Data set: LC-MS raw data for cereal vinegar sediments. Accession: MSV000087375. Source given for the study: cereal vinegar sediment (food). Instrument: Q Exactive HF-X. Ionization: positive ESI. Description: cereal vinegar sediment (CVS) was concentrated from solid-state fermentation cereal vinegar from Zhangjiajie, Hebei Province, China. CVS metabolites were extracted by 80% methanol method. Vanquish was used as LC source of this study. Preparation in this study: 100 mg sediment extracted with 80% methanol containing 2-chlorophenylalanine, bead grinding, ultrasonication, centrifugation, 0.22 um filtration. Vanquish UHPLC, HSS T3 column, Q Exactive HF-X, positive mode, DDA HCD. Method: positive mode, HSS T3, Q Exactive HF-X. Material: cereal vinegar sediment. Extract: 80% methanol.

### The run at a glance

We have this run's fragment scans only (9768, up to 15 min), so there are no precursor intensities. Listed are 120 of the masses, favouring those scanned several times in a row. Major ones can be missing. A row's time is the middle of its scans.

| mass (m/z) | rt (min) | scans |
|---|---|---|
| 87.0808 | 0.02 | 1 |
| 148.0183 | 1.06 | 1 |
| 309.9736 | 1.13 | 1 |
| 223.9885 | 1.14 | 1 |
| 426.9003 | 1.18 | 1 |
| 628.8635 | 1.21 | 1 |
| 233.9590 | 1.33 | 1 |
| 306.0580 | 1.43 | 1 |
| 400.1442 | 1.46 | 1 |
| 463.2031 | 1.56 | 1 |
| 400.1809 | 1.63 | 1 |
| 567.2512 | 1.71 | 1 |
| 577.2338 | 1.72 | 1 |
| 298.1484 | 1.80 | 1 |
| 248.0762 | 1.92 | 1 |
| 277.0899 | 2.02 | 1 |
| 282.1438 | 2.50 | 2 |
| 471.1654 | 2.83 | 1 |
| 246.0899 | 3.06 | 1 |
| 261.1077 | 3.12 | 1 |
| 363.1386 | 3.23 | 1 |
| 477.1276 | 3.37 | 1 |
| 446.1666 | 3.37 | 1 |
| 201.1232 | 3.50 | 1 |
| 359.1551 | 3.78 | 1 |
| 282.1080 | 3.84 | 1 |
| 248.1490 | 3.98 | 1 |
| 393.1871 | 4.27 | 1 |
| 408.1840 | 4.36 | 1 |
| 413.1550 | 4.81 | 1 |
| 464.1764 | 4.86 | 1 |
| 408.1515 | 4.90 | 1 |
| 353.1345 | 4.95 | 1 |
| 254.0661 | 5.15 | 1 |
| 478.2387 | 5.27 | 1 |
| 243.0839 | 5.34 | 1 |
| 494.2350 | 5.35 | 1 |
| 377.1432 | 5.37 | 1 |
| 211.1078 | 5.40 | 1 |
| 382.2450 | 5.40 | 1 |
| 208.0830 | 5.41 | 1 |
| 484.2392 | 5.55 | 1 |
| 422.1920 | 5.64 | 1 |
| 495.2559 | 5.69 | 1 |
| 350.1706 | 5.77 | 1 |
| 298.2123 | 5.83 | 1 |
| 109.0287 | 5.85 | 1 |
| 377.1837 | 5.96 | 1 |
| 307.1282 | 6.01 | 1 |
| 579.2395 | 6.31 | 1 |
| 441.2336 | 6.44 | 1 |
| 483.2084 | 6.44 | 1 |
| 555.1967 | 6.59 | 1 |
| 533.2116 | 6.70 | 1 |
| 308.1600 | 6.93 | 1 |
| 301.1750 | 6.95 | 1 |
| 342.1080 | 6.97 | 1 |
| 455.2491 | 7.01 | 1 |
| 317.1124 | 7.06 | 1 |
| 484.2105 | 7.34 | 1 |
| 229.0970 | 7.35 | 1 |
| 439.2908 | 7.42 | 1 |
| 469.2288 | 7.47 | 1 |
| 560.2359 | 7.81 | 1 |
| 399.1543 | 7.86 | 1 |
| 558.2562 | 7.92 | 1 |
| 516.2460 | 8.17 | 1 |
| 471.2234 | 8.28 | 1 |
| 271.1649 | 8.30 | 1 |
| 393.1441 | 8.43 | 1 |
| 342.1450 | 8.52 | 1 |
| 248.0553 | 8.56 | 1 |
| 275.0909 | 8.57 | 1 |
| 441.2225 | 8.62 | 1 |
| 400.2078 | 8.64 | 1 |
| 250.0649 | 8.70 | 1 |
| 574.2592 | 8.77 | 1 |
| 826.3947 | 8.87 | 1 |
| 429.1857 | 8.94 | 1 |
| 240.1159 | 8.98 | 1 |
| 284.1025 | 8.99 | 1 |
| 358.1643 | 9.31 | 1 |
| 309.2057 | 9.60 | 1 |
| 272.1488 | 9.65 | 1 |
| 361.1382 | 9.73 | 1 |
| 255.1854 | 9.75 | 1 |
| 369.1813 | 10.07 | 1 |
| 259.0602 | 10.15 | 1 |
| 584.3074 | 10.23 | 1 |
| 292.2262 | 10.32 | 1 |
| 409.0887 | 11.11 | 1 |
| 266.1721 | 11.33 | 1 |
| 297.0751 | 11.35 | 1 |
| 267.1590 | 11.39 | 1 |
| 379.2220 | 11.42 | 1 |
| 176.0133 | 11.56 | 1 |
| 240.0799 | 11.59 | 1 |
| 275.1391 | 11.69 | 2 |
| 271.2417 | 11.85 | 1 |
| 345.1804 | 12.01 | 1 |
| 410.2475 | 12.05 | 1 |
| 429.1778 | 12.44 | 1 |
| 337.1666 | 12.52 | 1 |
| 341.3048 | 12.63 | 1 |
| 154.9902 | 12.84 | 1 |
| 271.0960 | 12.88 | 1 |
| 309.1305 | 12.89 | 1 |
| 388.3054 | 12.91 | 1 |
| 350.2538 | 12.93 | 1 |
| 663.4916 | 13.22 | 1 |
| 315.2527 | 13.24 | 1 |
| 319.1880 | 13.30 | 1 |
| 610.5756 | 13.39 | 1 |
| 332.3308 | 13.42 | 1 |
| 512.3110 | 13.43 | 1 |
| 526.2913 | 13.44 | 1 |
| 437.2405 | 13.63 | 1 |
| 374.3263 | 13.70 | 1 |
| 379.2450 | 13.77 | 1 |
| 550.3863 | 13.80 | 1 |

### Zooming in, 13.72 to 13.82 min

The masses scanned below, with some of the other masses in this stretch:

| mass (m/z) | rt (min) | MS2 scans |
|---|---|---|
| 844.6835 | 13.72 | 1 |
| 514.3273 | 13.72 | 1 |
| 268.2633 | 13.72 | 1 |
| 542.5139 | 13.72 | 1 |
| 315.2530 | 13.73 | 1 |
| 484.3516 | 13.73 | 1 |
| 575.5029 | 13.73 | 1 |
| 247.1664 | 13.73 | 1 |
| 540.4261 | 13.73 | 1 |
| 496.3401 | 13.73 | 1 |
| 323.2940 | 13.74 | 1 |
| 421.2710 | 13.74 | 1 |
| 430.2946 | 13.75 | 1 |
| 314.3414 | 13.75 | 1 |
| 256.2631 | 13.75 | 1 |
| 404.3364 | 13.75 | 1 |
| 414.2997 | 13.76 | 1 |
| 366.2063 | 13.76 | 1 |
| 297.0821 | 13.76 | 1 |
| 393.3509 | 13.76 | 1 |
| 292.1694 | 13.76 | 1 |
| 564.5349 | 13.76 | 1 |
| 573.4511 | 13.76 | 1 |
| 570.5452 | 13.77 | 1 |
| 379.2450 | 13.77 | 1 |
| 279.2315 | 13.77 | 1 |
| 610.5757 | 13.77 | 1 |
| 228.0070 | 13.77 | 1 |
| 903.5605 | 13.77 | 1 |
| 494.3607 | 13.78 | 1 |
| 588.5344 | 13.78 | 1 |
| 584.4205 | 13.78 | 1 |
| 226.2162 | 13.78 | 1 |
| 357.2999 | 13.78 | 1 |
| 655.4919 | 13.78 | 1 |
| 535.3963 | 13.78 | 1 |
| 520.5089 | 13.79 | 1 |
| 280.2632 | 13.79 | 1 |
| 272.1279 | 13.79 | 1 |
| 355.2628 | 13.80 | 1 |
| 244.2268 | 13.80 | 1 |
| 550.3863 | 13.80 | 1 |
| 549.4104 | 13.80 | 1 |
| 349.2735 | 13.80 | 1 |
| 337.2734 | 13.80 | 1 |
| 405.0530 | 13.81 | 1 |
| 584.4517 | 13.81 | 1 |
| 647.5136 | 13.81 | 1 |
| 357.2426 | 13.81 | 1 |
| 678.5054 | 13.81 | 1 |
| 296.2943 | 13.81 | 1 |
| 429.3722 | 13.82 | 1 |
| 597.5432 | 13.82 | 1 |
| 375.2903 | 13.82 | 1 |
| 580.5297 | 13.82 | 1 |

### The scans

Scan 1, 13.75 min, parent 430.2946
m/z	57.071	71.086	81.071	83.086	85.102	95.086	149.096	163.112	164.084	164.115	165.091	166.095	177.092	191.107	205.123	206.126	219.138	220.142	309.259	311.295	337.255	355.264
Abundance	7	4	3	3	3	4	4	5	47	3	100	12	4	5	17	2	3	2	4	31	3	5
Formula candidates: C26H40NO4+ 0.87. If C26H40NO4+: peaks explained: 355.264 C24H35O2+, 309.259 C23H33+, 205.123 C13H17O2+, 191.107 C12H15O2+, 165.091 C10H13O2+, 163.112 C11H15O+, 71.086 C5H11+, 57.071 C4H9+.

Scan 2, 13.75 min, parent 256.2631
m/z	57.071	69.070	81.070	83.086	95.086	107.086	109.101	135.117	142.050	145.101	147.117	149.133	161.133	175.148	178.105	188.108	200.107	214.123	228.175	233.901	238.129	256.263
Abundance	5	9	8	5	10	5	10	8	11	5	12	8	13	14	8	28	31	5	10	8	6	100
Tentative composition C16H34NO+. The call may need more than this one scan.

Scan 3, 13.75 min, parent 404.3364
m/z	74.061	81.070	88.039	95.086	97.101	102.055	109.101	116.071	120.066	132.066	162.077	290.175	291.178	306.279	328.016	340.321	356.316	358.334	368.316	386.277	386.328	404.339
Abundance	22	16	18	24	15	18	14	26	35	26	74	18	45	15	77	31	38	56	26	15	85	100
Likely formula C22H45NO5 ([M+H]+, ion C22H46NO5+). Confidence 0.97.
Peaks:
- m/z 74.061 C3H8NO+
- m/z 81.070 C6H9+
- m/z 88.039 C3H6NO2+
- m/z 95.086 C7H11+
- m/z 97.101 C7H13+
- m/z 102.055 C4H8NO2+
- m/z 109.101 C8H13+
- m/z 116.071 C5H10NO2+
- m/z 120.066 C4H10NO3+
- m/z 132.066 C5H10NO3+
- m/z 162.077 C6H12NO4+
- m/z 340.321 C21H42NO2+ (CH2O2 + H2O lost)
- m/z 358.334 C21H44NO3+ (CH2O2 lost)
- m/z 386.328 C22H44NO4+ (H2O lost)
- m/z 404.339 C22H46NO5+ (precursor)

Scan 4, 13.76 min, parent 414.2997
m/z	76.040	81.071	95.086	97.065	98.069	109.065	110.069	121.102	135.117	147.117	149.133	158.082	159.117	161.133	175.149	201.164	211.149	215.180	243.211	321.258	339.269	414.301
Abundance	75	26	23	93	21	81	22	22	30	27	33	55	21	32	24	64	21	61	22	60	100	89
The ion is C26H40NO3+. Confidence 1.00. Likely class: Steroids and steroid derivatives.
Peaks:
- m/z 76.040 C2H6NO2+
- m/z 81.071 C6H9+
- m/z 95.086 C7H11+
- m/z 97.065 C6H9O+
- m/z 109.065 C7H9O+
- m/z 121.102 C9H13+
- m/z 135.117 C10H15+
- m/z 147.117 C11H15+
- m/z 149.133 C11H17+
- m/z 158.082 C7H12NO3+
- m/z 159.117 C12H15+
- m/z 161.133 C12H17+
- m/z 175.149 C13H19+
- m/z 201.164 C15H21+
- m/z 211.149 C16H19+
- m/z 215.180 C16H23+ (C10H17NO3 lost)
- m/z 243.211 C18H27+ (C8H13NO3 lost)
- m/z 321.258 C24H33+ (C2H7NO3 lost)
- m/z 339.269 C24H35O+ (C2H5NO2 lost)
- m/z 414.301 C26H40NO3+ (precursor)

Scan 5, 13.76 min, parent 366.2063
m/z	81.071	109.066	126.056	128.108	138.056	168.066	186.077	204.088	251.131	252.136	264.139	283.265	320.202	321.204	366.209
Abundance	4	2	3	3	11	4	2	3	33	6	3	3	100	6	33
Likely formula C23H27NO3 ([M+H]+, ion C23H28NO3+). Confidence 0.85.
Peaks:
- m/z 138.056 C7H8NO2+
- m/z 168.066 C8H10NO3+ (C15H18 lost)
- m/z 251.131 C17H17NO+•
- m/z 320.202 C22H26NO+ (CH2O2 lost)
- m/z 366.209 C23H28NO3+ (precursor)

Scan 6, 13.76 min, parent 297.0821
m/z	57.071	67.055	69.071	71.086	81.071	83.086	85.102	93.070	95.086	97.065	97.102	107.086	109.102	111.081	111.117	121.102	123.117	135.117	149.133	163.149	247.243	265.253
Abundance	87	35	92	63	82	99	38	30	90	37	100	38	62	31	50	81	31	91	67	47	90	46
Small ions: 97.065 C6H9O+, 95.086 C7H11+, 93.070 C7H9+, 85.102 C6H13+, 83.086 C6H11+, 81.071 C6H9+, 71.086 C5H11+, 69.071 C5H9+, 67.055 C5H7+.

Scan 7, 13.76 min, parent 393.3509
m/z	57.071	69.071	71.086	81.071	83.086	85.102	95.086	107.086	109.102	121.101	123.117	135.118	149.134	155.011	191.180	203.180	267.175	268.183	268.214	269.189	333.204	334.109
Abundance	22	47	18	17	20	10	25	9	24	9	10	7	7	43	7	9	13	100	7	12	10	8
Tentative composition C29H45+. This ion alone may not settle the call. Confidence 0.83.
Peaks:
- m/z 57.071 C4H9+
- m/z 69.071 C5H9+
- m/z 71.086 C5H11+
- m/z 81.071 C6H9+
- m/z 83.086 C6H11+
- m/z 85.102 C6H13+
- m/z 95.086 C7H11+
- m/z 107.086 C8H11+
- m/z 109.102 C8H13+
- m/z 121.101 C9H13+
- m/z 123.117 C9H15+
- m/z 135.118 C10H15+
- m/z 149.134 C11H17+
- m/z 191.180 C14H23+
- m/z 203.180 C15H23+ (C14H22 lost)

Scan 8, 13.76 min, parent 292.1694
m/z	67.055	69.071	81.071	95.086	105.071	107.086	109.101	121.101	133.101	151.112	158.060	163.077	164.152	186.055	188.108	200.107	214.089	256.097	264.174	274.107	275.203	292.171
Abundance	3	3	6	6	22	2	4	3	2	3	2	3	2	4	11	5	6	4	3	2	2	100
Tentative composition C20H22NO+. Confidence 0.72.
Peaks:
- m/z 67.055 C5H7+
- m/z 69.071 C5H9+
- m/z 81.071 C6H9+
- m/z 95.086 C7H11+ (C13H11NO lost)
- m/z 105.071 C8H9+ (C12H13NO lost)
- m/z 107.086 C8H11+ (C12H11NO lost)
- m/z 109.101 C8H13+ (C12H9NO lost)
- m/z 121.101 C9H13+ (C11H9NO lost)
- m/z 133.101 C10H13+ (C10H9NO lost)
- m/z 151.112 C10H15O+ (C10H7N lost)
- m/z 158.060 C10H8NO+ (C10H14 lost)
- m/z 188.108 C12H14NO+ (C8H8 lost)
- m/z 200.107 C13H14NO+ (C7H8 lost)
- m/z 292.171 C20H22NO+ (precursor)

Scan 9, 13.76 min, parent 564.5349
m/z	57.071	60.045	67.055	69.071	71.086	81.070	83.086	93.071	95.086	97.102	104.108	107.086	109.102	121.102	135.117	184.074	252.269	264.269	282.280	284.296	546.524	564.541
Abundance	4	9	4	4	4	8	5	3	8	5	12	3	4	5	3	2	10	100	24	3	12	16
Level 3: Cer 18:1;O2/18:1 | C36H69NO3 | [M+H]+.
Peaks:
- m/z 60.045 C2H6NO+
- m/z 67.055 C5H7+
- m/z 81.070 C6H9+
- m/z 83.086 C6H11+
- m/z 95.086 C7H11+
- m/z 97.102 C7H13+
- m/z 121.102 C9H13+
- m/z 252.269 C17H34N+
- m/z 264.269 C18H34N+
- m/z 282.280 C18H36NO+
- m/z 564.541 C36H70NO3+ (precursor)

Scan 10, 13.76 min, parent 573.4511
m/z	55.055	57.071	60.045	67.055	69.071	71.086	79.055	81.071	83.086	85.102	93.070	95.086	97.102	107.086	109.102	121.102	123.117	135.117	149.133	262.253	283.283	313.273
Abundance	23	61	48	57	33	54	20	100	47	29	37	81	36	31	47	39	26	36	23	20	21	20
Small ions: 149.133 C11H17+, 135.117 C10H15+, 123.117 C9H15+, 121.102 C9H13+, 109.102 C8H13+, 107.086 C8H11+, 97.102 C7H13+, 95.086 C7H11+, 93.070 C7H9+, 85.102 C6H13+, 83.086 C6H11+, 81.071 C6H9+, 79.055 C6H7+, 71.086 C5H11+, 67.055 C5H7+.

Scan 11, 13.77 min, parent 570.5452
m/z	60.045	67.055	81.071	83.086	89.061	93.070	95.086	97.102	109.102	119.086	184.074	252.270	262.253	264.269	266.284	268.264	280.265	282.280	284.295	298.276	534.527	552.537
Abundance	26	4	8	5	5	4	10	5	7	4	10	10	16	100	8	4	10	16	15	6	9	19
Likely formula C35H71NO4 ([M+H]+, ion C35H72NO4+). A better scan would help confirm this. Confidence 0.90.
Peaks:
- m/z 60.045 C2H6NO+
- m/z 81.071 C6H9+
- m/z 83.086 C6H11+
- m/z 93.070 C7H9+
- m/z 95.086 C7H11+
- m/z 97.102 C7H13+
- m/z 109.102 C8H13+
- m/z 252.270 C17H34N+
- m/z 262.253 C18H32N+
- m/z 264.269 C18H34N+
- m/z 268.264 C17H34NO+
- m/z 280.265 C18H34NO+
- m/z 282.280 C18H36NO+
- m/z 284.295 C18H38NO+
- m/z 298.276 C18H36NO2+
- m/z 534.527 C35H68NO2+ (2 H2O lost)
- m/z 552.537 C35H70NO3+ (H2O lost)

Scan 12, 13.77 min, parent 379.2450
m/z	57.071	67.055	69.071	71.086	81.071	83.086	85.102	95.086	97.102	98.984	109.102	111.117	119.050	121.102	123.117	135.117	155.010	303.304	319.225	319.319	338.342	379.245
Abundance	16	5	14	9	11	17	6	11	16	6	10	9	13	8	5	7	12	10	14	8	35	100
Mass differences fit C2H4O2 to 319.225. Small ions: 135.117 C10H15+, 123.117 C9H15+, 121.102 C9H13+, 111.117 C8H15+, 109.102 C8H13+, 97.102 C7H13+, 95.086 C7H11+, 85.102 C6H13+, 83.086 C6H11+, 81.071 C6H9+, 71.086 C5H11+, 67.055 C5H7+.

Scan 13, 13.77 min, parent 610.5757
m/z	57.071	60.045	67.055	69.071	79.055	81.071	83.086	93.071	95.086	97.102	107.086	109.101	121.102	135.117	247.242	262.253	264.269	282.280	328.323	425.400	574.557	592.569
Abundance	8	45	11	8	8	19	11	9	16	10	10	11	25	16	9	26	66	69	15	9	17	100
Probably Cer 38:1;O3, C38H75NO4, as [M+H]+. Confidence 0.90.
Peaks:
- m/z 57.071 C4H9+
- m/z 60.045 C2H6NO+
- m/z 67.055 C5H7+
- m/z 69.071 C5H9+
- m/z 79.055 C6H7+
- m/z 81.071 C6H9+
- m/z 83.086 C6H11+
- m/z 93.071 C7H9+
- m/z 95.086 C7H11+
- m/z 97.102 C7H13+
- m/z 107.086 C8H11+
- m/z 109.101 C8H13+
- m/z 121.102 C9H13+
- m/z 135.117 C10H15+
- m/z 262.253 C18H32N+
- m/z 264.269 C18H34N+
- m/z 282.280 C18H36NO+
- m/z 328.323 C20H42NO2+
- m/z 425.400 C27H53O3+ (C11H23NO lost)
- m/z 574.557 C38H72NO2+ (2 H2O lost)
- m/z 592.569 C38H74NO3+ (H2O lost)

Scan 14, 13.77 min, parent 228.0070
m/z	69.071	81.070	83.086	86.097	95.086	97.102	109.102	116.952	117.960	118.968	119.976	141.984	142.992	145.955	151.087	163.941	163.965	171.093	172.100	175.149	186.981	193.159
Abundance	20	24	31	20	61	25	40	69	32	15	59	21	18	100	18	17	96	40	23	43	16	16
Not annotated.

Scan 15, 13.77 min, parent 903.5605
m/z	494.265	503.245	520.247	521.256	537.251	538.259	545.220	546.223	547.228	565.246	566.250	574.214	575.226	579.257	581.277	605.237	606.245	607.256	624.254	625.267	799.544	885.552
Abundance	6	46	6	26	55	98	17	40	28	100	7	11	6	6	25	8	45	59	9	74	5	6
[M+H]+ of C55H74N4O7; a weak lead is C=Cc1c(C)c2cc3nc(c4c5nc(cc6[nH]c(cc1[nH]2)c(C)c6CC)C(C)=C5C(=O)OC4(O)C(=O)OC)C(CCC(=O)OCC=C(C)CCCC(C)CCCC(C)CCCC(C)C)C3C or something close to it. Confidence 0.60. Likely class: Tetrapyrroles and derivatives.
Peaks:
- m/z 520.247 C29H34N3O6+
- m/z 537.251 C32H33N4O4+
- m/z 538.259 C29H36N3O7+
- m/z 545.220 C33H29N4O4+
- m/z 565.246 C33H33N4O5+
- m/z 574.214 C35H30N2O6+•
- m/z 581.277 C34H37N4O5+
- m/z 607.256 C35H35N4O6+
- m/z 625.267 C35H37N4O7+
- m/z 799.544 C53H71N2O4+ (C2H4N2O3 lost)

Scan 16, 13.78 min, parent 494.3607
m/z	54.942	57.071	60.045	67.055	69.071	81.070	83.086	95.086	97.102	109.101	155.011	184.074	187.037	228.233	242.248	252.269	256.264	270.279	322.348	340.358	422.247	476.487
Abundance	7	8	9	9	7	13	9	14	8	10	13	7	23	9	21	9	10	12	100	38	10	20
Probably LPE O-20:1, C25H52NO6P, as [M+H]+. Confidence 0.81.
Peaks:
- m/z 57.071 C4H9+
- m/z 60.045 C2H6NO+
- m/z 67.055 C5H7+
- m/z 69.071 C5H9+
- m/z 81.070 C6H9+
- m/z 83.086 C6H11+
- m/z 95.086 C7H11+
- m/z 97.102 C7H13+
- m/z 109.101 C8H13+
- m/z 155.011 C3H8O5P+
- m/z 184.074 C5H15NO4P+
- m/z 187.037 C4H12O6P+
- m/z 228.233 C14H30NO+
- m/z 252.269 C17H34N+
- m/z 256.264 C16H34NO+
- m/z 270.279 C17H36NO+
- m/z 322.348 C22H44N+ (C3H9O6P lost)
- m/z 340.358 C22H46NO+ (C3H7O5P lost)

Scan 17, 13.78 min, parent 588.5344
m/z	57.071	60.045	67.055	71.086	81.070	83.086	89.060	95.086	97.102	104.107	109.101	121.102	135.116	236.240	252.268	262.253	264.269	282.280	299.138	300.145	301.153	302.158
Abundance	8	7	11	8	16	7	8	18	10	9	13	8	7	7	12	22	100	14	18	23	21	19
Probably Cer 38:4;O2, C38H69NO3, as [M+H]+. Confidence 0.74.
Peaks:
- m/z 57.071 C4H9+
- m/z 60.045 C2H6NO+
- m/z 67.055 C5H7+
- m/z 71.086 C5H11+
- m/z 81.070 C6H9+
- m/z 83.086 C6H11+
- m/z 95.086 C7H11+
- m/z 97.102 C7H13+
- m/z 104.107 C5H14NO+
- m/z 109.101 C8H13+
- m/z 121.102 C9H13+
- m/z 135.116 C10H15+
- m/z 264.269 C18H34N+
- m/z 282.280 C18H36NO+

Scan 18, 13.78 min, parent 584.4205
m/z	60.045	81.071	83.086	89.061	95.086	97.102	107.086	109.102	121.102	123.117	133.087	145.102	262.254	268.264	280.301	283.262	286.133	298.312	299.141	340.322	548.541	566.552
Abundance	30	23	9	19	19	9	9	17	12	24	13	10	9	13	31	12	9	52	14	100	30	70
Small ions: 145.102 C11H13+, 133.087 C6H13O3+, 123.117 C9H15+, 121.102 C9H13+, 109.102 C8H13+, 107.086 C8H11+, 97.102 C7H13+, 95.086 C7H11+, 83.086 C6H11+, 81.071 C6H9+.

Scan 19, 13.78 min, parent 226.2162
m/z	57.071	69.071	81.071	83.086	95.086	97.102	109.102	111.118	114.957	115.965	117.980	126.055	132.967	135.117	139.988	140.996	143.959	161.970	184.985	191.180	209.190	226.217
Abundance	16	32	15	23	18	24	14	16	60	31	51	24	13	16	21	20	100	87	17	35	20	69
Tentative composition C14H28NO+.

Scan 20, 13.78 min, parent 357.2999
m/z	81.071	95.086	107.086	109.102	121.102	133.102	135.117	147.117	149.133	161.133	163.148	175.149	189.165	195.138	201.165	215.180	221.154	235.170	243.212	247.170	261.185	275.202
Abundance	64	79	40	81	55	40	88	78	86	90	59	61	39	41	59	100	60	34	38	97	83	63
Tentative composition C21H41O4+. This ion alone may not settle the call. Confidence 0.60.
Peaks:
- m/z 81.071 C6H9+
- m/z 95.086 C7H11+
- m/z 107.086 C8H11+
- m/z 109.102 C8H13+
- m/z 121.102 C9H13+
- m/z 133.102 C10H13+
- m/z 135.117 C10H15+
- m/z 147.117 C11H15+
- m/z 149.133 C11H17+
- m/z 161.133 C12H17+
- m/z 163.148 C12H19+
- m/z 175.149 C13H19+
- m/z 189.165 C14H21+
- m/z 195.138 C12H19O2+
- m/z 243.212 C18H27+

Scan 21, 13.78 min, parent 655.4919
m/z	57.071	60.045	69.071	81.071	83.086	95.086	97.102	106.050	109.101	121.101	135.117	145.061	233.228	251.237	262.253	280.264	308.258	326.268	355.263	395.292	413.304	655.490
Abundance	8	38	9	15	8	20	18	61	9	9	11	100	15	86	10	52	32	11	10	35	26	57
Small ions: 145.061 C5H9N2O3+, 135.117 C10H15+, 109.101 C8H13+, 106.050 C3H8NO3+, 97.102 C7H13+, 95.086 C7H11+, 83.086 C6H11+, 69.071 C5H9+, 57.071 C4H9+.

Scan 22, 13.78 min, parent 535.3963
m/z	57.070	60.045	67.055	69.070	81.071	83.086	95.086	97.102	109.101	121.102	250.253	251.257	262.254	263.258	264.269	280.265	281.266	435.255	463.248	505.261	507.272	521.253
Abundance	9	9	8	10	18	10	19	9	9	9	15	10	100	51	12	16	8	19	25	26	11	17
Small ions: 121.102 C9H13+, 109.101 C8H13+, 97.102 C7H13+, 95.086 C7H11+, 83.086 C6H11+, 81.071 C6H9+, 69.070 C5H9+, 67.055 C5H7+, 60.045 C2H6NO+, 57.070 C4H9+.

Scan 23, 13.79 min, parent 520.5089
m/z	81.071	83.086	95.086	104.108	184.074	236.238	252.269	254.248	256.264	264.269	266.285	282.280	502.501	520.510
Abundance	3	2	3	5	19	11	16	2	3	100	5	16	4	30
The ion is C34H66NO2+. Confidence 1.00. Likely class: Sphingolipids.
Peaks:
- m/z 104.108 C5H14NO+
- m/z 236.238 C16H30N+
- m/z 252.269 C17H34N+
- m/z 264.269 C18H34N+
- m/z 266.285 C18H36N+
- m/z 282.280 C18H36NO+
- m/z 520.510 C34H66NO2+ (precursor)

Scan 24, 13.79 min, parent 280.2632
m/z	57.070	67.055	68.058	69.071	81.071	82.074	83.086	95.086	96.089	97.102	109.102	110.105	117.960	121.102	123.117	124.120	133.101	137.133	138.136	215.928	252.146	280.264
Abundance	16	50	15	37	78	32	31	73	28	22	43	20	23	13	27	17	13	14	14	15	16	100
The ion is C18H34NO+. Confidence 1.00.
Peaks:
- m/z 57.070 C4H9+
- m/z 67.055 C5H7+
- m/z 69.071 C5H9+
- m/z 81.071 C6H9+ (C12H25NO lost)
- m/z 83.086 C6H11+ (C12H23NO lost)
- m/z 95.086 C7H11+ (C11H23NO lost)
- m/z 97.102 C7H13+ (C11H21NO lost)
- m/z 109.102 C8H13+ (C10H21NO lost)
- m/z 121.102 C9H13+ (C9H21NO lost)
- m/z 123.117 C9H15+ (C9H19NO lost)
- m/z 133.101 C10H13+
- m/z 137.133 C10H17+ (C8H17NO lost)
- m/z 280.264 C18H34NO+ (precursor)

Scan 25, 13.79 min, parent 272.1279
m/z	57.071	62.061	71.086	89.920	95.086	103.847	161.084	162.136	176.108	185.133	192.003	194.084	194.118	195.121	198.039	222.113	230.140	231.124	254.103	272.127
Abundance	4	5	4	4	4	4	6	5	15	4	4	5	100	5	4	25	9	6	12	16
Tentative composition C16H18NO3+.

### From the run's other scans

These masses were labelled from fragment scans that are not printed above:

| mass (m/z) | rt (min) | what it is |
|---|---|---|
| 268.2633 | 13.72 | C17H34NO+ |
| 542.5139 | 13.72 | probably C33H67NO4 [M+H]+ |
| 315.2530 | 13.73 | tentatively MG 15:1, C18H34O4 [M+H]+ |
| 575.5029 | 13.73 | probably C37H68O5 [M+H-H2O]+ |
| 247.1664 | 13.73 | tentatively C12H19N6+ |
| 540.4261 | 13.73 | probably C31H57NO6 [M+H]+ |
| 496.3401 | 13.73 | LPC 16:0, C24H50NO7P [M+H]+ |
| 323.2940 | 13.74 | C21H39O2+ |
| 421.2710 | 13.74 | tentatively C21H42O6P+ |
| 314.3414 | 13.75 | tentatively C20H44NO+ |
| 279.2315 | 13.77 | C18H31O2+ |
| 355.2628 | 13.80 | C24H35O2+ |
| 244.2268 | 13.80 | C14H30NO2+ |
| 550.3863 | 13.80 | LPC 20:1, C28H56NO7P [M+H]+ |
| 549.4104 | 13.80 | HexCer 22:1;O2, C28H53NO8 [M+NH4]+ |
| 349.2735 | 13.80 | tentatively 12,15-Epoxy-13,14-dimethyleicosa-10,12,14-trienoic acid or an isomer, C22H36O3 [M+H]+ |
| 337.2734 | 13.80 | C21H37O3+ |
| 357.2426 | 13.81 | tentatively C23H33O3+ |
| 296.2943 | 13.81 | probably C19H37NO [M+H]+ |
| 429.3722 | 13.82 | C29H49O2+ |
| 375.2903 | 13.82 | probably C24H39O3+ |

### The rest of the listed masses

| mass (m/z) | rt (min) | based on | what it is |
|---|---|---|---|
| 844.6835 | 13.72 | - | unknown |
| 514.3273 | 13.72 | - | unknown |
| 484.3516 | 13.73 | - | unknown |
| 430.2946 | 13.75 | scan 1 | unknown |
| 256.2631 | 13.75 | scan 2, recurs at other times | tentatively C16H34NO+ (perhaps background, or a peak's tail) |
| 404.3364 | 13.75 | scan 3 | probably C22H45NO5 [M+H]+ |
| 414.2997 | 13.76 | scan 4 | C26H40NO3+ |
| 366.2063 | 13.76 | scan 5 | probably C23H27NO3 [M+H]+ |
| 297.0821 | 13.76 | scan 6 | unknown |
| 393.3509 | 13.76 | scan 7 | tentatively C29H45+ |
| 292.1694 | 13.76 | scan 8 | tentatively C20H22NO+ |
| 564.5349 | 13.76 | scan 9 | Cer 18:1;O2/18:1, C36H69NO3 [M+H]+ |
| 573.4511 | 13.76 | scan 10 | unknown |
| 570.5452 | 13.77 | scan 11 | probably C35H71NO4 [M+H]+ |
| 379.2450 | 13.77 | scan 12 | unknown |
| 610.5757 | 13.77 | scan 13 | likely Cer 38:1;O3, C38H75NO4 [M+H]+ |
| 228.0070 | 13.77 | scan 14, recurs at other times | unknown (perhaps background, or a peak's tail) |
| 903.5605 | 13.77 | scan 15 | tentatively C=Cc1c(C)c2cc3nc(c4c5nc(cc6[nH]c(cc1[nH]2)c(C)c6CC)C(C)=C5C(=O)OC4(O)C(=O)OC)C(CCC(=O)OCC=C(C)CCCC(C)CCCC(C)CCCC(C)C)C3C or an isomer, C55H74N4O7 [M+H]+ |
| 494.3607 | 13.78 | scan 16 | likely LPE O-20:1, C25H52NO6P [M+H]+ |
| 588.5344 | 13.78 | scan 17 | likely Cer 38:4;O2, C38H69NO3 [M+H]+ |
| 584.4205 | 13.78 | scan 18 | unknown |
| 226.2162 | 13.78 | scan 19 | tentatively C14H28NO+ |
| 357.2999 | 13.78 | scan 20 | tentatively C21H41O4+ |
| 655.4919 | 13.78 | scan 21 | unknown |
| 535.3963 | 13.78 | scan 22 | unknown |
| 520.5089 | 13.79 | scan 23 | C34H66NO2+ |
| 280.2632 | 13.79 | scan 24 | C18H34NO+ |
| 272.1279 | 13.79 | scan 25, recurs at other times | tentatively C16H18NO3+ (perhaps background, or a peak's tail) |
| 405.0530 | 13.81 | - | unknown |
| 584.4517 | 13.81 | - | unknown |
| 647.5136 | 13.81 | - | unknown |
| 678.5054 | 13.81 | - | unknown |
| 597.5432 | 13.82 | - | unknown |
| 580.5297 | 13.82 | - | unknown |